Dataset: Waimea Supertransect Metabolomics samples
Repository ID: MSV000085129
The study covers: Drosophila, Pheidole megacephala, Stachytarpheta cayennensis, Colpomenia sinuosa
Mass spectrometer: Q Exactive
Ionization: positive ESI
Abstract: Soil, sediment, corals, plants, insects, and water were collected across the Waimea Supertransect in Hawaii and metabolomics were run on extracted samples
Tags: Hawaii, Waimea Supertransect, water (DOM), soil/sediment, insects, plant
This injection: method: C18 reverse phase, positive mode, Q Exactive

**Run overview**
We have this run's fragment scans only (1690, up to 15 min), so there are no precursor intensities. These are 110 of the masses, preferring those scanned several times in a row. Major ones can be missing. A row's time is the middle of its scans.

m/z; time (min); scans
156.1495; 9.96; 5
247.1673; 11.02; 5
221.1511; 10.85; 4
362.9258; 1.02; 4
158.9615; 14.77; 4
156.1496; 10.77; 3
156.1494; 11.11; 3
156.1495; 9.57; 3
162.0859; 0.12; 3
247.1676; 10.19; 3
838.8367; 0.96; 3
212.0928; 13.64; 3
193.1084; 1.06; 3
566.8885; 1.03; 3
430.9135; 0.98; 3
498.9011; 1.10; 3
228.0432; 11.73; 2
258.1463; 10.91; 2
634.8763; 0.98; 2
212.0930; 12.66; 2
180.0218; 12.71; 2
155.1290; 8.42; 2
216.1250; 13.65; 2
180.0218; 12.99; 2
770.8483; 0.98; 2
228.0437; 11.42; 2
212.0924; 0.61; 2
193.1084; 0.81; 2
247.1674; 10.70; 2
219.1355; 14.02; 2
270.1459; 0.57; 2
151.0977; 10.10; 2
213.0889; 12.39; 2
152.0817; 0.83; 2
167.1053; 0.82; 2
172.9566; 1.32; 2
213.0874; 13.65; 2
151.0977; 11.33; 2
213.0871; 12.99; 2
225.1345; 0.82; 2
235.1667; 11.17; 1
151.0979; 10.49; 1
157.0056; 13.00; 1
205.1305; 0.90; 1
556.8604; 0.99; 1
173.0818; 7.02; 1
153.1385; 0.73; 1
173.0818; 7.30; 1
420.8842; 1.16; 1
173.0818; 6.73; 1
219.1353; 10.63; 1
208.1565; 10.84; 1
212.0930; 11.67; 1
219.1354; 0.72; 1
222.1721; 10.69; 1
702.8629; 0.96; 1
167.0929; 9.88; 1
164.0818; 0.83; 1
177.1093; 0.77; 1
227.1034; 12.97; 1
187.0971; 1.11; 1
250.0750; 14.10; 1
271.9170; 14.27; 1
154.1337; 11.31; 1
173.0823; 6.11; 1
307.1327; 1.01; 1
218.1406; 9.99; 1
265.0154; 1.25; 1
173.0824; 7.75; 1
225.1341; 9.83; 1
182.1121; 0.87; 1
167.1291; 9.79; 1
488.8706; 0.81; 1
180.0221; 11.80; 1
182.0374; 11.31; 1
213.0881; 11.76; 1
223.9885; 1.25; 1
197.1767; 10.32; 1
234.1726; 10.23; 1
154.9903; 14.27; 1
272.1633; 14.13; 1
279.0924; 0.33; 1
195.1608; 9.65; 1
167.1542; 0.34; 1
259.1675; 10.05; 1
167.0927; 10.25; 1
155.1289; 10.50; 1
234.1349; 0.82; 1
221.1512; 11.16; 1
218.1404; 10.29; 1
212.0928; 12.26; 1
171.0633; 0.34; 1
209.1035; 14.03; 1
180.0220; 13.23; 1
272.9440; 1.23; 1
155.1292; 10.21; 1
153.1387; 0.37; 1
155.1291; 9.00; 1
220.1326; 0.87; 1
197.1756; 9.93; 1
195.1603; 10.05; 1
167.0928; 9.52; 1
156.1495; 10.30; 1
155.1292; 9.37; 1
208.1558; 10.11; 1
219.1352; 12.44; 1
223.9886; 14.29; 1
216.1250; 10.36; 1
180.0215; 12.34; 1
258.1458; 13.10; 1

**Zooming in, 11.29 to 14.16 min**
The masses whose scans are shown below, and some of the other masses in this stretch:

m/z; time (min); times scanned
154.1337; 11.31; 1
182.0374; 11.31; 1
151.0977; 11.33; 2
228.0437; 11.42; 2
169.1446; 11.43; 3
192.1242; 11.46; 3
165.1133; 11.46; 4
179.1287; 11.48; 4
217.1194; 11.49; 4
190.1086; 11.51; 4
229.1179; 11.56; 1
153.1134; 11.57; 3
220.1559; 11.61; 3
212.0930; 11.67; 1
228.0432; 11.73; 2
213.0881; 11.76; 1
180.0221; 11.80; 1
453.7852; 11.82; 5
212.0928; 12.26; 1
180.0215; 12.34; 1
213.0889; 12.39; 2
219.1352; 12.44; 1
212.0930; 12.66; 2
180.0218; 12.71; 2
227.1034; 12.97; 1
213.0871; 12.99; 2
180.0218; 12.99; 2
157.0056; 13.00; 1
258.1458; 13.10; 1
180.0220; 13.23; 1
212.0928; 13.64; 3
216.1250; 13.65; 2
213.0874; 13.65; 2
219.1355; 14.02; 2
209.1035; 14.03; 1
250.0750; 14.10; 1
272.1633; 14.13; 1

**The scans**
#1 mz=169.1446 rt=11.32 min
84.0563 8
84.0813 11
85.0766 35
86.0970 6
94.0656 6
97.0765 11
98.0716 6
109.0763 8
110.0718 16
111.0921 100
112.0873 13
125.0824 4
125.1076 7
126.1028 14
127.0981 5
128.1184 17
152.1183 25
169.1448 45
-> Mass differences fit NH3 to 152.1183. By mass alone: 152.1183 C8H14N3+, 128.1184 C6H14N3+, 127.0981 C5H11N4+, 126.1028 C6H12N3+, 125.1076 C7H13N2+, 112.0873 C5H10N3+, 111.0921 C6H11N2+, 110.0718 C5H8N3+, 109.0763 C6H9N2+, 98.0716 C4H8N3+, 97.0765 C5H9N2+, 94.0656 C6H8N+, 86.0970 C5H12N+, 85.0766 C4H9N2+, 84.0813 C5H10N+, 84.0563 C3H6N3+. Commonly read as 110.0718 (histidine immonium), though other structures fit. No formula scored well. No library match.

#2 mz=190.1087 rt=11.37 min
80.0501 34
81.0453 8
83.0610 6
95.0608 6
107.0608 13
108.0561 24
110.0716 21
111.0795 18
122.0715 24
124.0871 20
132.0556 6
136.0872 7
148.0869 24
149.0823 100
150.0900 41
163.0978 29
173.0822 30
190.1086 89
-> Mass differences fit NH3 to 173.0822, HCN to 163.0978. By mass alone: 173.0822 C9H9N4+, 163.0978 C8H11N4+, 149.0823 C7H9N4+, 148.0869 C8H10N3+, 132.0556 C7H6N3+, 110.0716 C5H8N3+, 108.0561 C5H6N3+, 107.0608 C6H7N2+, 95.0608 C5H7N2+, 83.0610 C4H7N2+, 81.0453 C4H5N2+. Commonly read as 110.0716 (histidine immonium), though other structures fit. No formula scored well. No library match.

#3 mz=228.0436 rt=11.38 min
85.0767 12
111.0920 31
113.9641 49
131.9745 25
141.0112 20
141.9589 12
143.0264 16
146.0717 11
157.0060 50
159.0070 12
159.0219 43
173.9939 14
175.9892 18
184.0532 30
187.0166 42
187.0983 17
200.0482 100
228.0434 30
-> Probably not a sample metabolite as such: iron adduct ion, FeC7H17O3Na+.

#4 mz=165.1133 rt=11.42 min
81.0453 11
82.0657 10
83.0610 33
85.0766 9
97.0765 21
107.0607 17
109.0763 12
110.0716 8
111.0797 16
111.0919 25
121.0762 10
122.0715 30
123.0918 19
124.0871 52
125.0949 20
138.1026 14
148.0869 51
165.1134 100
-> Tentative composition C8H13N4+.
Fragment ions: 165.1134: C8H13N4+ (precursor); 148.0869: C8H10N3+ (NH3 lost); 138.1026: C7H12N3+ (HCN lost); 123.0918: C7H11N2+ (CH2N2 lost); 121.0762: C7H9N2+ (CH4N2 lost); 111.0919: C6H11N2+ (C2H2N2 lost); 110.0716: C5H8N3+ (C3H5N lost); 109.0763: C6H9N2+ (C2H4N2 lost); 107.0607: C6H7N2+ (C2H6N2 lost); 97.0765: C5H9N2+ (C3H4N2 lost); 85.0766: C4H9N2+ (C4H4N2 lost); 83.0610: C4H7N2+ (C4H6N2 lost); 82.0657: C5H8N+ (C3H5N3 lost); 81.0453: C4H5N2+ (C4H8N2 lost)

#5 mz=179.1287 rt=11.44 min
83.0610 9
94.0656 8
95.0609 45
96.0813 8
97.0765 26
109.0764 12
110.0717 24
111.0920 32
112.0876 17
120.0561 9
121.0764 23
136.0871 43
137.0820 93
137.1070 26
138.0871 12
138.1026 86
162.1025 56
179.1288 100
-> Mass differences fit NH3 to 162.1025. By mass alone: 138.1026 C7H12N3+, 121.0764 C7H9N2+, 112.0876 C5H10N3+, 111.0920 C6H11N2+, 110.0717 C5H8N3+, 109.0764 C6H9N2+, 97.0765 C5H9N2+, 96.0813 C6H10N+, 95.0609 C5H7N2+, 94.0656 C6H8N+, 83.0610 C4H7N2+. Commonly read as 110.0717 (histidine immonium), though other structures fit. No formula scored well. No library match.

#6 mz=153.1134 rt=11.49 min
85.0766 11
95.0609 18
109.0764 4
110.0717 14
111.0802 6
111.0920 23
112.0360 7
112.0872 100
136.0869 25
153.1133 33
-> Tentative composition C7H13N4+.
Fragment ions: 153.1133: C7H13N4+ (precursor); 112.0872: C5H10N3+ (C2H3N lost); 111.0920: C6H11N2+ (CH2N2 lost); 110.0717: C5H8N3+ (C2H5N lost); 95.0609: C5H7N2+ (C2H6N2 lost); 85.0766: C4H9N2+ (C3H4N2 lost)

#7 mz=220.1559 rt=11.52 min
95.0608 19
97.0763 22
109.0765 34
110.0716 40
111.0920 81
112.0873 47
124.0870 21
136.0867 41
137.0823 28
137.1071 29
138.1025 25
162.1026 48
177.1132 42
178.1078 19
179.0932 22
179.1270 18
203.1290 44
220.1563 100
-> Mass differences fit NH3 to 203.1290, C3H6 to 178.1078. By mass alone: 162.1026 C9H12N3+, 112.0873 C5H10N3+, 111.0920 C6H11N2+, 110.0716 C5H8N3+, 109.0765 C6H9N2+, 97.0763 C5H9N2+, 95.0608 C5H7N2+. Commonly read as 110.0716 (histidine immonium), though other structures fit. No formula scored well. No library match.

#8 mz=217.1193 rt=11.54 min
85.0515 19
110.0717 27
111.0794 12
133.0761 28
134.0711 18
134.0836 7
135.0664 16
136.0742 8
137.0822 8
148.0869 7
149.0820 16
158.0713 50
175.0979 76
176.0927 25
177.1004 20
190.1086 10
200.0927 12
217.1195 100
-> Mass differences fit NH3 to 200.0927, HCN to 190.1086. By mass alone: 158.0713 C9H8N3+, 148.0869 C8H10N3+, 110.0717 C5H8N3+. Commonly read as 110.0717 (histidine immonium), though other structures fit. No formula scored well. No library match.

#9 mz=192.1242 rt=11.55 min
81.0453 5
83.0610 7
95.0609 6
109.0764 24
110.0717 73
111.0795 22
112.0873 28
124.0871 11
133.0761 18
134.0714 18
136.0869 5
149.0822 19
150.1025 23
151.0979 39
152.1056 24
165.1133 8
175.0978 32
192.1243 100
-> Mass differences fit NH3 to 175.0978, HCN to 165.1133. By mass alone: 151.0979 C7H11N4+, 150.1025 C8H12N3+, 149.0822 C7H9N4+, 133.0761 C8H9N2+, 112.0873 C5H10N3+, 110.0717 C5H8N3+, 109.0764 C6H9N2+, 95.0609 C5H7N2+, 83.0610 C4H7N2+, 81.0453 C4H5N2+. Commonly read as 110.0717 (histidine immonium), though other structures fit. No formula scored well. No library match.

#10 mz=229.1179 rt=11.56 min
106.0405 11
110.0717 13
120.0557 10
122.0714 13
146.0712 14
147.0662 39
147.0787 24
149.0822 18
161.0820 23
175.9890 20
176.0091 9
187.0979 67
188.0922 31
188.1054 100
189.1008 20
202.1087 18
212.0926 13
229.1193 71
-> By mass alone: 149.0822 C7H9N4+, 110.0717 C5H8N3+, 106.0405 C5H4N3+. No formula scored well. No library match.

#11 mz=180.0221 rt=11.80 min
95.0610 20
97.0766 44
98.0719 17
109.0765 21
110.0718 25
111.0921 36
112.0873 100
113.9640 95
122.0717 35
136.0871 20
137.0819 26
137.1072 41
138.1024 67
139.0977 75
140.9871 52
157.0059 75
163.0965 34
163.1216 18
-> No formula scored well. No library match.

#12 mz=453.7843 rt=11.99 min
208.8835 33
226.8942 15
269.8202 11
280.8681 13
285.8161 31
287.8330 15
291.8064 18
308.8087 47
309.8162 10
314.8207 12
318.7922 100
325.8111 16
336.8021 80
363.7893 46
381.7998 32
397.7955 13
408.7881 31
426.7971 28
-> Reads as inorganic or metal-containing ion.

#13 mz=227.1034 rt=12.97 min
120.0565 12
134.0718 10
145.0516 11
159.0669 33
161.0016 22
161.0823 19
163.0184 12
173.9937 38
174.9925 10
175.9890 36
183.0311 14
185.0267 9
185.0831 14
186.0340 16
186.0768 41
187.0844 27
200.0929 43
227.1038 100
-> Mass differences fit HCN to 200.0929. By mass alone: 161.0823 C8H9N4+, 159.0669 C8H7N4+, 145.0516 C7H5N4+. No formula scored well. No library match.

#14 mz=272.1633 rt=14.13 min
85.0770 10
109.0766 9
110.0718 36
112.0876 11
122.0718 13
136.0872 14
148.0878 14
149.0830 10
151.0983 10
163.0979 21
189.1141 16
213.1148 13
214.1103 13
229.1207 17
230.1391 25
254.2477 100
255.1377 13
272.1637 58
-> By mass alone: 163.0979 C8H11N4+, 151.0983 C7H11N4+, 149.0830 C7H9N4+, 112.0876 C5H10N3+, 110.0718 C5H8N3+, 109.0766 C6H9N2+. Commonly read as 110.0718 (histidine immonium), though other structures fit. No formula scored well. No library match.

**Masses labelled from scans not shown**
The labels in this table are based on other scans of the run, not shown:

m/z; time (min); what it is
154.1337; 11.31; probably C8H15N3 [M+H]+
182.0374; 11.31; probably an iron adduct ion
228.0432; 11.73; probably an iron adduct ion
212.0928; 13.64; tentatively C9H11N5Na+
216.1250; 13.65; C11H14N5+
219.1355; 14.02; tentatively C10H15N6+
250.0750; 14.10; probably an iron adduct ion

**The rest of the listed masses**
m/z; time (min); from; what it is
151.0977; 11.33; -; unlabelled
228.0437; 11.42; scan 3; probably an iron adduct ion
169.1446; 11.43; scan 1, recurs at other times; unlabelled (perhaps background, or a peak's tail)
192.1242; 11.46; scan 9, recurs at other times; unlabelled (perhaps background, or a peak's tail)
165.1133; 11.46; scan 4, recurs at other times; tentatively C8H13N4+ (perhaps background, or a peak's tail)
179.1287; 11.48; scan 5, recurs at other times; unlabelled (perhaps background, or a peak's tail)
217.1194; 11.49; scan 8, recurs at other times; unlabelled (perhaps background, or a peak's tail)
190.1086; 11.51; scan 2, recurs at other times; unlabelled (perhaps background, or a peak's tail)
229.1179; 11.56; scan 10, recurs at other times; unlabelled (perhaps background, or a peak's tail)
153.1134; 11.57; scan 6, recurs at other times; tentatively C7H13N4+ (perhaps background, or a peak's tail)
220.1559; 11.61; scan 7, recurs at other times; unlabelled (perhaps background, or a peak's tail)
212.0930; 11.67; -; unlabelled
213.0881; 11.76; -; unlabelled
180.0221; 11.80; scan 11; unlabelled
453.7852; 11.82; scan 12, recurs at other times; probably an inorganic or metal-containing ion (perhaps background, or a peak's tail)
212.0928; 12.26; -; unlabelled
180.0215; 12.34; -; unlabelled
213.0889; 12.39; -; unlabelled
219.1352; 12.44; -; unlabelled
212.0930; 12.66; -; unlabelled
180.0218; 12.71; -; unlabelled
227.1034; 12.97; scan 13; unlabelled
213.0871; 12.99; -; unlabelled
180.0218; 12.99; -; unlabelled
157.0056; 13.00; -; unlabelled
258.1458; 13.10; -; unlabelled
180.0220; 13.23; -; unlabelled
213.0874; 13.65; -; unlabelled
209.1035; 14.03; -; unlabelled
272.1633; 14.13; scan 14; unlabelled